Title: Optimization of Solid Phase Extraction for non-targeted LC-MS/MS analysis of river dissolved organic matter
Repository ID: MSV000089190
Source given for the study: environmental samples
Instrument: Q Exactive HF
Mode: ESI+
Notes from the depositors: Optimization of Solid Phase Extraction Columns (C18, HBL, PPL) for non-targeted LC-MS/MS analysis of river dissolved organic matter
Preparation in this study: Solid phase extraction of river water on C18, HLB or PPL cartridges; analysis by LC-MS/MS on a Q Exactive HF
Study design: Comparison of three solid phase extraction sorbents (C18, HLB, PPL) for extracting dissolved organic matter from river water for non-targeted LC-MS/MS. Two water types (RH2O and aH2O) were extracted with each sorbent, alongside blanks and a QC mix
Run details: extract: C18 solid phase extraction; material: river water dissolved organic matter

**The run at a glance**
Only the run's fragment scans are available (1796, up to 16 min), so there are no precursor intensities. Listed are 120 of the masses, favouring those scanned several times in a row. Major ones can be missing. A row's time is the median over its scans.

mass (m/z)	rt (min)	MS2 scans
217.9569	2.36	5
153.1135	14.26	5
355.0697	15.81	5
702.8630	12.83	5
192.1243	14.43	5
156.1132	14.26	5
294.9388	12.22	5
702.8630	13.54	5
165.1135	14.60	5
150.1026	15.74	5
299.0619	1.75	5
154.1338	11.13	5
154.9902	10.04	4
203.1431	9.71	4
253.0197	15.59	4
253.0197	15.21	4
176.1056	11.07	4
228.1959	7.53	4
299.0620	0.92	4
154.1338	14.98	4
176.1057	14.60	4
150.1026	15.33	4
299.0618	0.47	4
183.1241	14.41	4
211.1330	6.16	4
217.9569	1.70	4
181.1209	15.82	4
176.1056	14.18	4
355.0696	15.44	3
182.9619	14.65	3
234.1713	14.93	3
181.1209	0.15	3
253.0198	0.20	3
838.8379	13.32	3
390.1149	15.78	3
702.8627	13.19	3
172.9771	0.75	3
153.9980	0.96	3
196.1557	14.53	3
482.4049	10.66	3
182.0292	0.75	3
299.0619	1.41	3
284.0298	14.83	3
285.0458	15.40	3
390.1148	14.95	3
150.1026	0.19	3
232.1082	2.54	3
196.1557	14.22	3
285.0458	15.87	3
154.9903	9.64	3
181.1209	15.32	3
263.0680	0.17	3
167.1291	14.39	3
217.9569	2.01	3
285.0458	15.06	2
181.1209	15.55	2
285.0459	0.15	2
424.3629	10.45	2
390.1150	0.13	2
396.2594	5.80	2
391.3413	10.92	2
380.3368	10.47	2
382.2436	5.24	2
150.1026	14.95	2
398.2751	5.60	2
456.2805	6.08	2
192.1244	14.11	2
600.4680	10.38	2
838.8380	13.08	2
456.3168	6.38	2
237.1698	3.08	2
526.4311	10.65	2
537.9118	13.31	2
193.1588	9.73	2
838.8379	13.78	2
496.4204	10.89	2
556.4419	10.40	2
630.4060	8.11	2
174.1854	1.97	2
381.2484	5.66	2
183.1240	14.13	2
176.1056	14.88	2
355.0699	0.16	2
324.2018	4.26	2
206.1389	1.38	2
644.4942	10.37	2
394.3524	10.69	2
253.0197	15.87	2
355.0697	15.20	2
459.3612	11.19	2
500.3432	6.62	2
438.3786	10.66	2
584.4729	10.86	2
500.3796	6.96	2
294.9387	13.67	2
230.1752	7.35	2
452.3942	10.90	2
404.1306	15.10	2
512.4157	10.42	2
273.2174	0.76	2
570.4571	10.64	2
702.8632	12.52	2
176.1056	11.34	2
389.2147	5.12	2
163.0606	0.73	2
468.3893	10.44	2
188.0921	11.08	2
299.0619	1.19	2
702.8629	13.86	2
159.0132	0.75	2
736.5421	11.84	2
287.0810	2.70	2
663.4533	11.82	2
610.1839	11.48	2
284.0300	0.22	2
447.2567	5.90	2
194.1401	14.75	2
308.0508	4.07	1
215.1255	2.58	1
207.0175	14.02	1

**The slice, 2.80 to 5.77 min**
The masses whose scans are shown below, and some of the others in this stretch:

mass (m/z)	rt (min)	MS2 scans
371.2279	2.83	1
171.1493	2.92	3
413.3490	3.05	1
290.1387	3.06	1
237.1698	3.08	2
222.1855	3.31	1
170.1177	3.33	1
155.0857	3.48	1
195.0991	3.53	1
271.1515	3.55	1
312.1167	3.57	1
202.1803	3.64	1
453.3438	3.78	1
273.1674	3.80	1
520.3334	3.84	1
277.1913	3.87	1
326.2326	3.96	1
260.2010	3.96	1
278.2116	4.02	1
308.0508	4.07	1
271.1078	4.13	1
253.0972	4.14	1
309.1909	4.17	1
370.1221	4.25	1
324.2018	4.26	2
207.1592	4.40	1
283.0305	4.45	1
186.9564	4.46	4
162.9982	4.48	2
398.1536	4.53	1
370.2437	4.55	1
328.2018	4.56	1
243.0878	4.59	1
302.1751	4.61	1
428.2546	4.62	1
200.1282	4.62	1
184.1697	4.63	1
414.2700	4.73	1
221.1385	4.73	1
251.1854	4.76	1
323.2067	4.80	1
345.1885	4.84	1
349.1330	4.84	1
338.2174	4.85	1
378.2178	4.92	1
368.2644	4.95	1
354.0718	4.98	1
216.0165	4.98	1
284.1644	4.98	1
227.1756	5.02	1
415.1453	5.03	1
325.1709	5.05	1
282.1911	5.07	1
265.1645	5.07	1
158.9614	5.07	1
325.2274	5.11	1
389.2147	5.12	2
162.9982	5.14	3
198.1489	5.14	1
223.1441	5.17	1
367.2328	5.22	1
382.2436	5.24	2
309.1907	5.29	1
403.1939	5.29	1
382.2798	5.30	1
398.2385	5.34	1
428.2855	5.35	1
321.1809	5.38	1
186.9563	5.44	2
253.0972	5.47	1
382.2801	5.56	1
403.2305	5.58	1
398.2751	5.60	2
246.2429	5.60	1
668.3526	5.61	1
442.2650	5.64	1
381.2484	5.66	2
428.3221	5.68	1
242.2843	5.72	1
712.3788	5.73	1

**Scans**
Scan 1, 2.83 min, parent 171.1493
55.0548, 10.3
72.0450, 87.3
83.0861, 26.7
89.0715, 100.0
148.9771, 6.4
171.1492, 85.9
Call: Ion C9H19N2O+, likely [M+H]+ of C9H18N2O; structure open. Estimated probability 0.91.
Assigned peaks:
55.0548 = C4H7+
72.0450 = C3H6NO+
83.0861 = C6H11+
89.0715 = C3H9N2O+
171.1492 = C9H19N2O+ (precursor)
Chance of each structure for C9H18N2O [M+H]+:
3-Cyclohexyl-1,1-dimethylurea, CN(C)C(=O)NC1CCCCC1: 0.24
something else: 0.76

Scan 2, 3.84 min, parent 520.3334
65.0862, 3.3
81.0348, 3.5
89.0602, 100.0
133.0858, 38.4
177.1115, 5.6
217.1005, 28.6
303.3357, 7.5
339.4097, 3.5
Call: [M+NH4]+ of C22H46O12, probably undecaethylene glycol, OCCOCCOCCOCCOCCOCCOCCOCCOCCOCCOCCO. Estimated probability 0.86.
Assigned peaks:
89.0602 = C4H9O2+
133.0858 = C6H13O3+
177.1115 = C8H17O4+
217.1005 = C17H13+
Chance of each structure for C22H46O12 [M+NH4]+:
undecaethylene glycol, OCCOCCOCCOCCOCCOCCOCCOCCOCCOCCOCCO: 0.86
something else: 0.14

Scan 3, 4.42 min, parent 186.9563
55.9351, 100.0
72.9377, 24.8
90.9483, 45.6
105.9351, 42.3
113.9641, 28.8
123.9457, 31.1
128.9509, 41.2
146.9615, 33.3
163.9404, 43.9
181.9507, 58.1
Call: Reads as inorganic or metal-containing ion. Estimated probability 0.80.

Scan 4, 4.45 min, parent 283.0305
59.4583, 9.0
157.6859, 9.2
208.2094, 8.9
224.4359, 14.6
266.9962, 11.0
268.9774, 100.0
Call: Reads as inorganic or metal-containing ion. A better scan would help confirm this. Estimated probability 0.78.

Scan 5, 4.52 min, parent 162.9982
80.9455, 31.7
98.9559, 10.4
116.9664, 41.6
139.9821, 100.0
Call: Reads as inorganic or metal-containing ion. Estimated probability 0.80.

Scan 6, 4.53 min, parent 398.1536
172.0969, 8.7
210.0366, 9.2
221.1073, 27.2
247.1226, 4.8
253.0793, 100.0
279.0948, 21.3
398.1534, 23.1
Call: [M+H]+ of C21H23N3O3S, probably O=C(O)COCCN1CCN(C2=Nc3ccccc3Sc3ccccc32)CC1. Estimated probability 0.75. Class: Benzothiazepines.
Assigned peaks:
172.0969 = C8H14NO3+
210.0366 = C13H8NS+
221.1073 = C15H13N2+
247.1226 = C17H15N2+
253.0793 = C15H13N2S+
279.0948 = C17H15N2S+
398.1534 = C21H24N3O3S+ (precursor)
Chance of each structure for C21H23N3O3S [M+H]+:
O=C(O)COCCN1CCN(C2=Nc3ccccc3Sc3ccccc32)CC1: 0.75
something else: 0.25

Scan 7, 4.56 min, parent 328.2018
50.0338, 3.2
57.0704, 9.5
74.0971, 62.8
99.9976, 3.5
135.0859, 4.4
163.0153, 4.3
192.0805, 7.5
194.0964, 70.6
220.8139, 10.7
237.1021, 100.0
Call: Formula candidates: C19H26N3O2+, score 0.40. By mass alone: 74.0971 C4H12N+, 57.0704 C4H9+.

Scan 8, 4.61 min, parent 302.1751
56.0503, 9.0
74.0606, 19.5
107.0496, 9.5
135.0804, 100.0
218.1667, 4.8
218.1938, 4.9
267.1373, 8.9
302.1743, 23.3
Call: Tentatively 4-[2-[4-(3-amino-2-hydroxypropoxy)phenyl]propan-2-yl]phenol, CC(C)(c1ccc(O)cc1)c1ccc(OCC(O)CN)cc1 (C18H23NO3, [M+H]+). Estimated probability 0.59. Class: Benzene and substituted derivatives.
Assigned peaks:
56.0503 = C3H6N+
74.0606 = C3H8NO+
107.0496 = C7H7O+
135.0804 = C9H11O+
302.1743 = C18H24NO3+ (precursor)
Chance of each structure:
4-[2-[4-(3-amino-2-hydroxypropoxy)phenyl]propan-2-yl]phenol, CC(C)(c1ccc(O)cc1)c1ccc(OCC(O)CN)cc1 as [M+H]+: 0.59
4-[2-[4-(oxiran-2-ylmethoxy)phenyl]propan-2-yl]phenol, CC(C)(c1ccc(O)cc1)c1ccc(OCC2CO2)cc1 as [M+NH4]+: 0.03
something else: 0.38

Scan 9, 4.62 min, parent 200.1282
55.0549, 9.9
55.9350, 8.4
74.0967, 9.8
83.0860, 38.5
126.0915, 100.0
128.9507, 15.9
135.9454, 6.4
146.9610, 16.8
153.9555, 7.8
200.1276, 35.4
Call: Ion C10H18NO3+, likely [M+H]+ of C10H17NO3; structure open. Estimated probability 0.85.
Assigned peaks:
55.0549 = C4H7+
74.0967 = C4H12N+
83.0860 = C6H11+
126.0915 = C7H12NO+
200.1276 = C10H18NO3+ (precursor)

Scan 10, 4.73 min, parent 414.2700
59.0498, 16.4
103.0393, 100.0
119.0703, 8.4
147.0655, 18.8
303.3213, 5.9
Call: Ion formula probably C18H40NO9+. Estimated probability 0.81.
Assigned peaks:
59.0498 = C3H7O+
103.0393 = C4H7O3+
119.0703 = C5H11O3+
147.0655 = C6H11O4+

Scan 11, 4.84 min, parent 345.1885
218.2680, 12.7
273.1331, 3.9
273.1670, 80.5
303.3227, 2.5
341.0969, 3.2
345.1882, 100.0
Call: Ion formula probably C15H30NaO7+. A better scan would help confirm this. Estimated probability 0.71.
Assigned peaks:
273.1670 = C12H26NaO5+
345.1882 = C15H30NaO7+ (precursor)
Chance of each structure for C15H30O7 [M+Na]+:
CC(O)COC(C)COC(C)COC(C)COC(C)C(=O)O (in silico): 0.10
CC(O)COC(C)COC(C)COC(C)COCCC(=O)O: 0.03
something else: 0.87

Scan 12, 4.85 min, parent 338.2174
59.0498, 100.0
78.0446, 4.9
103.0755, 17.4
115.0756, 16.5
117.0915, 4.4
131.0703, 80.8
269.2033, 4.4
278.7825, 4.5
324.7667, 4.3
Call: Ion formula probably C15H32NO7+. Estimated probability 0.75.
Assigned peaks:
59.0498 = C3H7O+
103.0755 = C5H11O2+
115.0756 = C6H11O2+
117.0915 = C6H13O2+
131.0703 = C6H11O3+

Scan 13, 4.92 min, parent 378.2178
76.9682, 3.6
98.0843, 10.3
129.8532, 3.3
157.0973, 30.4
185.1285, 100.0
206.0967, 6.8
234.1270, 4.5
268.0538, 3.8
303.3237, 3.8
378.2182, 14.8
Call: Ion C23H28N3O2+, likely [M+H]+ of C23H27N3O2; structure open. Estimated probability 0.99.
Assigned peaks:
157.0973 = C7H13N2O2+
185.1285 = C9H17N2O2+
206.0967 = C15H12N+
378.2182 = C23H28N3O2+ (precursor)
Chance of each structure for C23H27N3O2 [M+H]+:
O=C(O)CN1CCN(CCCN2c3ccccc3C=Cc3ccccc32)CC1 (in silico): 0.22
something else: 0.78

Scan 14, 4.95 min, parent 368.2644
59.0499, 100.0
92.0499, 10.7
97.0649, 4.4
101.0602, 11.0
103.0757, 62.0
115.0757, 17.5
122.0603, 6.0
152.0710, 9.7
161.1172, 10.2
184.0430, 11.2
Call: Ion C17H38NO7+, likely [M+NH4]+ of C17H34O7; structure open. Estimated probability 0.95.
Assigned peaks:
59.0499 = C3H7O+
97.0649 = C6H9O+
101.0602 = C5H9O2+
103.0757 = C5H11O2+
115.0757 = C6H11O2+
152.0710 = C8H10NO2+
161.1172 = C8H17O3+

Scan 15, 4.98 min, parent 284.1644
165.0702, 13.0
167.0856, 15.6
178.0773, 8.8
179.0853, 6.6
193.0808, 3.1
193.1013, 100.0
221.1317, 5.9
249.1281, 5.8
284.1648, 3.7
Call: Composition C18H22NO2+; not identified further. Estimated probability 1.00. Class: Benzene and substituted derivatives.
Assigned peaks:
165.0702 = C13H9+
167.0856 = C13H11+
179.0853 = C14H11+
193.1013 = C15H13+
249.1281 = C18H17O+
284.1648 = C18H22NO2+ (precursor)

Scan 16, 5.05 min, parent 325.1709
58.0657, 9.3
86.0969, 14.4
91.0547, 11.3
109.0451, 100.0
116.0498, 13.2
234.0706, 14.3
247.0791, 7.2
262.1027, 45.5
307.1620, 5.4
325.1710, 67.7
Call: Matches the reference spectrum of Citalopram. Formula C20H21FN2O, ion [M+H]+, structure CN(C)CCCC1(c2ccc(F)cc2)OCc2cc(C#N)ccc21. Compound class: Benzenoids > Benzene and substituted derivatives.
Assigned peaks:
58.0657 = C3H8N+ dimethyliminium
109.0451 = C7H6F+ fluorobenzyl
116.0498 = C8H6N+
262.1027 = C18H13FN+
307.1620 = C20H20FN2+
325.1710 = C20H22FN2O+ (precursor)

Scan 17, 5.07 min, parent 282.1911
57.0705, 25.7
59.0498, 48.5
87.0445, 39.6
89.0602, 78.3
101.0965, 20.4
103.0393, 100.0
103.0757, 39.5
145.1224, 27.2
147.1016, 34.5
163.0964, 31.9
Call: Ion C12H28NO6+, likely [M+NH4]+ of C12H24O6; structure open. Estimated probability 0.97. Class: Carboxylic acids and derivatives.
Assigned peaks:
57.0705 = C4H9+
59.0498 = C3H7O+
87.0445 = C4H7O2+
89.0602 = C4H9O2+
101.0965 = C6H13O+
103.0393 = C4H7O3+
103.0757 = C5H11O2+
145.1224 = C8H17O2+
147.1016 = C7H15O3+
163.0964 = C7H15O4+
Chance of each structure for C12H24O6 [M+NH4]+:
2-[2-[2-(2-butoxyethoxy)ethoxy]ethoxy]acetic acid, CCCCOCCOCCOCCOCC(=O)O: 0.51
something else: 0.49

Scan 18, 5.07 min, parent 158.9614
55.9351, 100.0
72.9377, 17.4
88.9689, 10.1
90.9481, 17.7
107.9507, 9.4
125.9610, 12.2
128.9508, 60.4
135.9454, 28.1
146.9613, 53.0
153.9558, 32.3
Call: Reads as salt cluster ion. Estimated probability 0.80.

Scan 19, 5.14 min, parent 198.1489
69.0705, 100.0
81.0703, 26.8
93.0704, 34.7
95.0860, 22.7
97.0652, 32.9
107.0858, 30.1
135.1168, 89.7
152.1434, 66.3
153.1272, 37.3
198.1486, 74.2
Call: Ion formula probably C11H20NO2+. Estimated probability 0.72.
Assigned peaks:
69.0705 = C5H9+
81.0703 = C6H9+
93.0704 = C7H9+
95.0860 = C7H11+
97.0652 = C6H9O+
107.0858 = C8H11+
135.1168 = C10H15+
152.1434 = C10H18N+
153.1272 = C10H17O+
198.1486 = C11H20NO2+ (precursor)

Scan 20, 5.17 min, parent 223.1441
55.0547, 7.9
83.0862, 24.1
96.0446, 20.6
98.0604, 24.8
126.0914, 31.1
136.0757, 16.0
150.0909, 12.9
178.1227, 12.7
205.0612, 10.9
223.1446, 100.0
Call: Composition C12H19N2O2+; not identified further. Estimated probability 0.98.
Assigned peaks:
55.0547 = C4H7+
83.0862 = C6H11+
96.0446 = C5H6NO+
98.0604 = C5H8NO+
126.0914 = C7H12NO+
136.0757 = C8H10NO+
150.0909 = C9H12NO+
178.1227 = C11H16NO+
223.1446 = C12H19N2O2+ (precursor)

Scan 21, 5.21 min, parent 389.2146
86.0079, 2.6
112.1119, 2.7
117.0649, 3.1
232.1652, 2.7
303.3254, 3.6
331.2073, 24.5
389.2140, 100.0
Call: Composition C17H34NaO8+; not identified further. This ion alone may not settle the call.

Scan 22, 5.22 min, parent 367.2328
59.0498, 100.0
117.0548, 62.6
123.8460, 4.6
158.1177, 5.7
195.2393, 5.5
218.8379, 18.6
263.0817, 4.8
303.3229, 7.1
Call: Ion formula probably C17H35O8+. This ion alone may not settle the call. Estimated probability 0.87.
Assigned peaks:
59.0498 = C3H7O+
117.0548 = C5H9O3+

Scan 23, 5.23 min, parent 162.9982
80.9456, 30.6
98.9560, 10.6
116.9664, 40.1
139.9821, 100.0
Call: Reads as inorganic or metal-containing ion. Estimated probability 0.80.

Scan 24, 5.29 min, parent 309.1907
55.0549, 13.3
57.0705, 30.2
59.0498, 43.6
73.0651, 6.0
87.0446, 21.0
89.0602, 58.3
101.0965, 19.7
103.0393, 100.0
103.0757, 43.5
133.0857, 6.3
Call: Ion C14H29O7+, likely [M+H]+ of C14H28O7; structure open. Estimated probability 0.99.
Assigned peaks:
55.0549 = C4H7+
57.0705 = C4H9+
59.0498 = C3H7O+
73.0651 = C4H9O+
87.0446 = C4H7O2+
89.0602 = C4H9O2+
101.0965 = C6H13O+
103.0393 = C4H7O3+
103.0757 = C5H11O2+
133.0857 = C6H13O3+
Chance of each structure for C14H28O7 [M+H]+:
2-[2-[2-[2-(2-butoxyethoxy)ethoxy]ethoxy]ethoxy]acetic acid, CCCCOCCOCCOCCOCCOCC(=O)O: 0.41
something else: 0.59

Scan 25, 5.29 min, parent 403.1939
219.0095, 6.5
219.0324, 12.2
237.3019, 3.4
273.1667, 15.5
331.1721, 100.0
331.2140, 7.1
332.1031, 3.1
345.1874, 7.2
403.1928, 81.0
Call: Ion C17H32NaO9+, likely [M+Na]+ of C17H32O9; structure open. Estimated probability 0.80. Class: Carboxylic acids and derivatives.
Assigned peaks:
273.1667 = C12H26NaO5+
331.1721 = C14H28NaO7+
403.1928 = C17H32NaO9+ (precursor)
Chance of each structure for C17H32O9 [M+Na]+:
C=CCOCCOCCOCCOCCOCCOCCOCC(=O)O: 0.21
C=COCCOCCOCCOCCOCCOCCOCCC(=O)O: 0.13
C=CC(=O)OCCOCCOCCOCCOCCOCCOCCO: 0.04
something else: 0.62

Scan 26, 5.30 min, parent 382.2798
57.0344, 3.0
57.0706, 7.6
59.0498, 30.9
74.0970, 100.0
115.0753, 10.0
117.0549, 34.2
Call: Ion formula probably C18H40NO7+. Estimated probability 0.71.
Assigned peaks:
57.0706 = C4H9+
59.0498 = C3H7O+
115.0753 = C6H11O2+
117.0549 = C5H9O3+

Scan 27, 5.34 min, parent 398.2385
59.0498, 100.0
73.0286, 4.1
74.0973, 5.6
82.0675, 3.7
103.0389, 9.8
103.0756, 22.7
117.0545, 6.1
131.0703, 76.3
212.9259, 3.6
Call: Comes out with scan 25, and together they fit one molecule, C17H32O9, as [M+Na]+ there and [M+NH4]+ here. So this ion is probably C17H36NO9+.
Assigned peaks:
59.0498 = C3H7O+
73.0286 = C3H5O2+
103.0389 = C4H7O3+
103.0756 = C5H11O2+
117.0545 = C5H9O3+
131.0703 = C6H11O3+

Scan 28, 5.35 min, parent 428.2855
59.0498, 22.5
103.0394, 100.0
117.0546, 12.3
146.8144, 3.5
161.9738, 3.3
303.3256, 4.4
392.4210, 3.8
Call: Tentatively COCCOCCOCCOCCOCCOCCOCC(=O)OC(C)(C)C (C19H38O9, [M+NH4]+). Estimated probability 0.63. Class: Carboxylic acids and derivatives.
Assigned peaks:
59.0498 = C3H7O+
103.0394 = C4H7O3+
117.0546 = C5H9O3+
Chance of each structure for C19H38O9 [M+NH4]+:
COCCOCCOCCOCCOCCOCCOCC(=O)OC(C)(C)C: 0.63
something else: 0.37

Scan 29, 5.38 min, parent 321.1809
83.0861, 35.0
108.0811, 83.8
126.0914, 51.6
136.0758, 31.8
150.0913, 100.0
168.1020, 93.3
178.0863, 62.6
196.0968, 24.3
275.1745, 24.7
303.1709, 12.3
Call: Ion C17H25N2O4+, likely [M+H]+ of C17H24N2O4; structure open. Estimated probability 0.92.
Assigned peaks:
83.0861 = C6H11+
108.0811 = C7H10N+
126.0914 = C7H12NO+
136.0758 = C8H10NO+
150.0913 = C9H12NO+
168.1020 = C9H14NO2+
178.0863 = C10H12NO2+
196.0968 = C10H14NO3+
303.1709 = C17H23N2O3+

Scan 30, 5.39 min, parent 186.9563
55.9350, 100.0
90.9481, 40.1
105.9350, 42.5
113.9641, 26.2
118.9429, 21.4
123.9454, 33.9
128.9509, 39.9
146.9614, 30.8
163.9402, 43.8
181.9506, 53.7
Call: Reads as inorganic or metal-containing ion. Estimated probability 0.80.

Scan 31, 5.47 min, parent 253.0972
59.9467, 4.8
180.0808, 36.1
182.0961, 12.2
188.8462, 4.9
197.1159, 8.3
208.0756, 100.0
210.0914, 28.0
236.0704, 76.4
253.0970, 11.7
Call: Ion C15H13N2O2+, likely [M+H]+ of C15H12N2O2; structure open. Estimated probability 0.99.
Assigned peaks:
180.0808 = C13H10N+
182.0961 = C13H12N+
208.0756 = C14H10NO+
210.0914 = C14H12NO+
236.0704 = C15H10NO2+
253.0970 = C15H13N2O2+ (precursor)

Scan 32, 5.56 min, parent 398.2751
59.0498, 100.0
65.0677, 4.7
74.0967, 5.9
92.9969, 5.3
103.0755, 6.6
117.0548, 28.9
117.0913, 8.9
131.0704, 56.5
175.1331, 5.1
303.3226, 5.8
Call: Ion C18H40NO8+, likely [M+NH4]+ of C18H36O8; structure open. Estimated probability 0.97. Class: Organooxygen compounds.
Assigned peaks:
59.0498 = C3H7O+
103.0755 = C5H11O2+
117.0548 = C5H9O3+
117.0913 = C6H13O2+
131.0704 = C6H11O3+
175.1331 = C9H19O3+
Chance of each structure for C18H36O8 [M+NH4]+:
CC(O)COC(C)COC(C)COC(C)C(=O)OC(C)COC(C)CO: 0.06
COCCOCCOCCOCCOCCOCCC(=O)OC(C)(C)C: 0.04
something else: 0.90

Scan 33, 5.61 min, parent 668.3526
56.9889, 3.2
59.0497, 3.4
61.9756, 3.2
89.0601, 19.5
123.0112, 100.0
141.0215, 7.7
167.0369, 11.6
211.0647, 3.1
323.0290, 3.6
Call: Ion C27H58NO15S+, likely [M+NH4]+ of C27H54O15S; structure open. Estimated probability 0.88.
Assigned peaks:
89.0601 = C4H9O2+
123.0112 = C3H7O3S+
141.0215 = C3H9O4S+
167.0369 = C5H11O4S+
Chance of each structure for C27H54O15S [M+NH4]+:
CC(C)(C)OC(=O)COCCOCCOCCOCCOCCOCCOCCOCCOCCOCCOS(C)(=O)=O (in silico): 0.16
COS(=O)(=O)CCOCCOCCOCCOCCOCCOCCOCCOCCOCCOCC(=O)OC(C)(C)C (in silico): 0.03
something else: 0.81

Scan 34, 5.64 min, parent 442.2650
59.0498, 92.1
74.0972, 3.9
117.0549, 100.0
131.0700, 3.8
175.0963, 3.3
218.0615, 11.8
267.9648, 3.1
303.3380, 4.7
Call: Ion C19H40NO10+, likely [M+NH4]+ of C19H36O10; structure open. Estimated probability 0.82. Class: Carboxylic acids and derivatives.
Assigned peaks:
59.0498 = C3H7O+
117.0549 = C5H9O3+
Chance of each structure for C19H36O10 [M+NH4]+:
COC(=O)COCCOCCOCCOCCOCCOCC(=O)OC(C)(C)C: 0.13
something else: 0.87

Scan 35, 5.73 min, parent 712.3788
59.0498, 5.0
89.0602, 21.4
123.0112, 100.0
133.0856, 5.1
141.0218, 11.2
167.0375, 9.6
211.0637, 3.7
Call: By mass alone: 89.0602 C4H9O2+, 59.0498 C3H7O+.

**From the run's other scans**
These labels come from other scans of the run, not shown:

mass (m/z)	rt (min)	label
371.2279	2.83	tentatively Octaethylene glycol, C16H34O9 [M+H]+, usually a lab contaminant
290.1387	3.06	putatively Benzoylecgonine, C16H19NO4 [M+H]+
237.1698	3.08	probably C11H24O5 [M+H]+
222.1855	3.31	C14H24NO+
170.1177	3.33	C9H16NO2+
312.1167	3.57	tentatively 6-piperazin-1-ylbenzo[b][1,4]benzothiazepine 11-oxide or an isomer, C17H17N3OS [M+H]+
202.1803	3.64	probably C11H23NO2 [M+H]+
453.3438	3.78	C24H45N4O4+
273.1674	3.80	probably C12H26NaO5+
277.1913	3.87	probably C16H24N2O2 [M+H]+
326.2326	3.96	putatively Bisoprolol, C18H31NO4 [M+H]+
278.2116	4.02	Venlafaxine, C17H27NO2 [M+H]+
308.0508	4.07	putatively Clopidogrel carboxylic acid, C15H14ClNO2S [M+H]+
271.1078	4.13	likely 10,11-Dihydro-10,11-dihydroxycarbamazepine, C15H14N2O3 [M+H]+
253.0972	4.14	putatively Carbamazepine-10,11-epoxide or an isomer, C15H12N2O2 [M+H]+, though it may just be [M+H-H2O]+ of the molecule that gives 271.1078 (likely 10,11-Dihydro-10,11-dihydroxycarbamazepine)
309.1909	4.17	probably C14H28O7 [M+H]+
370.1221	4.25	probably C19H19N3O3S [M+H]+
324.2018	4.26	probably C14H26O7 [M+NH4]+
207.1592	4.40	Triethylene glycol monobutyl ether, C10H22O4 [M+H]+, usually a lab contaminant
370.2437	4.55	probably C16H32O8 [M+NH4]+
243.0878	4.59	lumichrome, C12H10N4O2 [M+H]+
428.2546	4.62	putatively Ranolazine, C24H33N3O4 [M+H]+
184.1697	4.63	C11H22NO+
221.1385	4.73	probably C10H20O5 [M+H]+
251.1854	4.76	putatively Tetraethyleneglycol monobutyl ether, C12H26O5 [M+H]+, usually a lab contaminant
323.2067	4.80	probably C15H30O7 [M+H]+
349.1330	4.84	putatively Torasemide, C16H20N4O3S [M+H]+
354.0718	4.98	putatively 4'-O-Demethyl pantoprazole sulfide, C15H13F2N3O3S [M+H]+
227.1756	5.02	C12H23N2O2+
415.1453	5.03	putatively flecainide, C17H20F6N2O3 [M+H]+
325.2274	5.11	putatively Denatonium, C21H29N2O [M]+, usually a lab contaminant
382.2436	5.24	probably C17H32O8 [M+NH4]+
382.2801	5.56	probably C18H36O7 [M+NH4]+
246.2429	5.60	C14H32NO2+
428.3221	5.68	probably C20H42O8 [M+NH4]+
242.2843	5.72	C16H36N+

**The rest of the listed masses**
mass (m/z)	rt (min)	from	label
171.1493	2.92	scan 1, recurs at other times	probably C9H18N2O [M+H]+ (perhaps background, or a peak's tail)
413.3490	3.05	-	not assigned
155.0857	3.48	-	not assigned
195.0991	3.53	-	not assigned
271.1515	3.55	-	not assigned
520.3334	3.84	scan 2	likely undecaethylene glycol, C22H46O12 [M+NH4]+, usually a lab contaminant
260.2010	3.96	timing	probably [M+H-H2O]+ of the molecule that gives 278.2116 (Venlafaxine)
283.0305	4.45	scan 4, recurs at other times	probably an inorganic or metal-containing ion (perhaps background, or a peak's tail)
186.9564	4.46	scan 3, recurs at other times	probably an inorganic or metal-containing ion (perhaps background, or a peak's tail)
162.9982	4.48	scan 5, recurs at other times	probably an inorganic or metal-containing ion (perhaps background, or a peak's tail)
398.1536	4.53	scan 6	likely O=C(O)COCCN1CCN(C2=Nc3ccccc3Sc3ccccc32)CC1, C21H23N3O3S [M+H]+
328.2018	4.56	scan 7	not assigned
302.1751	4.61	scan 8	tentatively 4-[2-[4-(3-amino-2-hydroxypropoxy)phenyl]propan-2-yl]phenol, C18H23NO3 [M+H]+, usually a lab contaminant
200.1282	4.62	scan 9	probably C10H17NO3 [M+H]+
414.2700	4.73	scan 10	tentatively C18H40NO9+
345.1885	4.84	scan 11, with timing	probably [M+Na]+ of the molecule that gives 323.2067 (C15H30O7)
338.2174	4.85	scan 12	tentatively C15H32NO7+
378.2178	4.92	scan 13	probably C23H27N3O2 [M+H]+
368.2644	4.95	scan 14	probably C17H34O7 [M+NH4]+
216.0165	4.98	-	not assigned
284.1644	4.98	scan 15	C18H22NO2+
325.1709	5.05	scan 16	putatively Citalopram, C20H21FN2O [M+H]+
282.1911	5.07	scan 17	probably C12H24O6 [M+NH4]+
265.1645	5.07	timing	probably [M+H]+ of the molecule that gives 282.1911 (C12H24O6)
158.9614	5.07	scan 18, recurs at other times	probably a salt cluster ion (perhaps background, or a peak's tail)
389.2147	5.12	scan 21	probably C17H34NaO8+
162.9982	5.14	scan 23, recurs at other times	probably an inorganic or metal-containing ion (perhaps background, or a peak's tail)
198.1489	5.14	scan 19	tentatively C11H20NO2+
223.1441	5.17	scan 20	C12H19N2O2+
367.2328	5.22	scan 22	tentatively C17H35O8+
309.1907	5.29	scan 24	probably C14H28O7 [M+H]+
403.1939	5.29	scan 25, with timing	probably [M+Na]+ of the molecule that gives 398.2385 (C17H32O9)
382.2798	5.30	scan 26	tentatively C18H40NO7+
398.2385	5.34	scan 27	probably C17H32O9 [M+NH4]+
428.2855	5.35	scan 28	tentatively COCCOCCOCCOCCOCCOCCOCC(=O)OC(C)(C)C, C19H38O9 [M+NH4]+, usually a lab contaminant
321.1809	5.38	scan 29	probably C17H24N2O4 [M+H]+
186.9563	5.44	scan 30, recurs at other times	probably an inorganic or metal-containing ion (perhaps background, or a peak's tail)
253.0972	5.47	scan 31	probably C15H12N2O2 [M+H]+
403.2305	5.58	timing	probably [M+Na]+ of the molecule that gives 398.2751 (C18H36O8)
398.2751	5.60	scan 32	probably C18H36O8 [M+NH4]+
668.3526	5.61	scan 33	probably C27H54O15S [M+NH4]+
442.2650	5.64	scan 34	probably C19H36O10 [M+NH4]+
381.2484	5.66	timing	probably [M+H]+ of the molecule that gives 398.2751 (C18H36O8)
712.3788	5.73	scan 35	not assigned

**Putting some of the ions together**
- At 4.02 min, 2 masses probably come from one molecule, Venlafaxine (C17H27NO2): 278.2116 [M+H]+ and 260.2010 [M+H-H2O]+.
- At 4.80 min, 2 masses probably come from one molecule, C15H30O7: 323.2067 [M+H]+ and 345.1885 [M+Na]+.
- At 5.07 min, 2 masses probably come from one molecule, C12H24O6: 282.1911 [M+NH4]+ and 265.1645 [M+H]+.
- At 5.34 min, 2 masses probably come from one molecule, C17H32O9: 398.2385 [M+NH4]+ and 403.1939 [M+Na]+.
- At 5.60 min, 3 masses probably come from one molecule, C18H36O8: 398.2751 [M+NH4]+, 381.2484 [M+H]+ and 403.2305 [M+Na]+.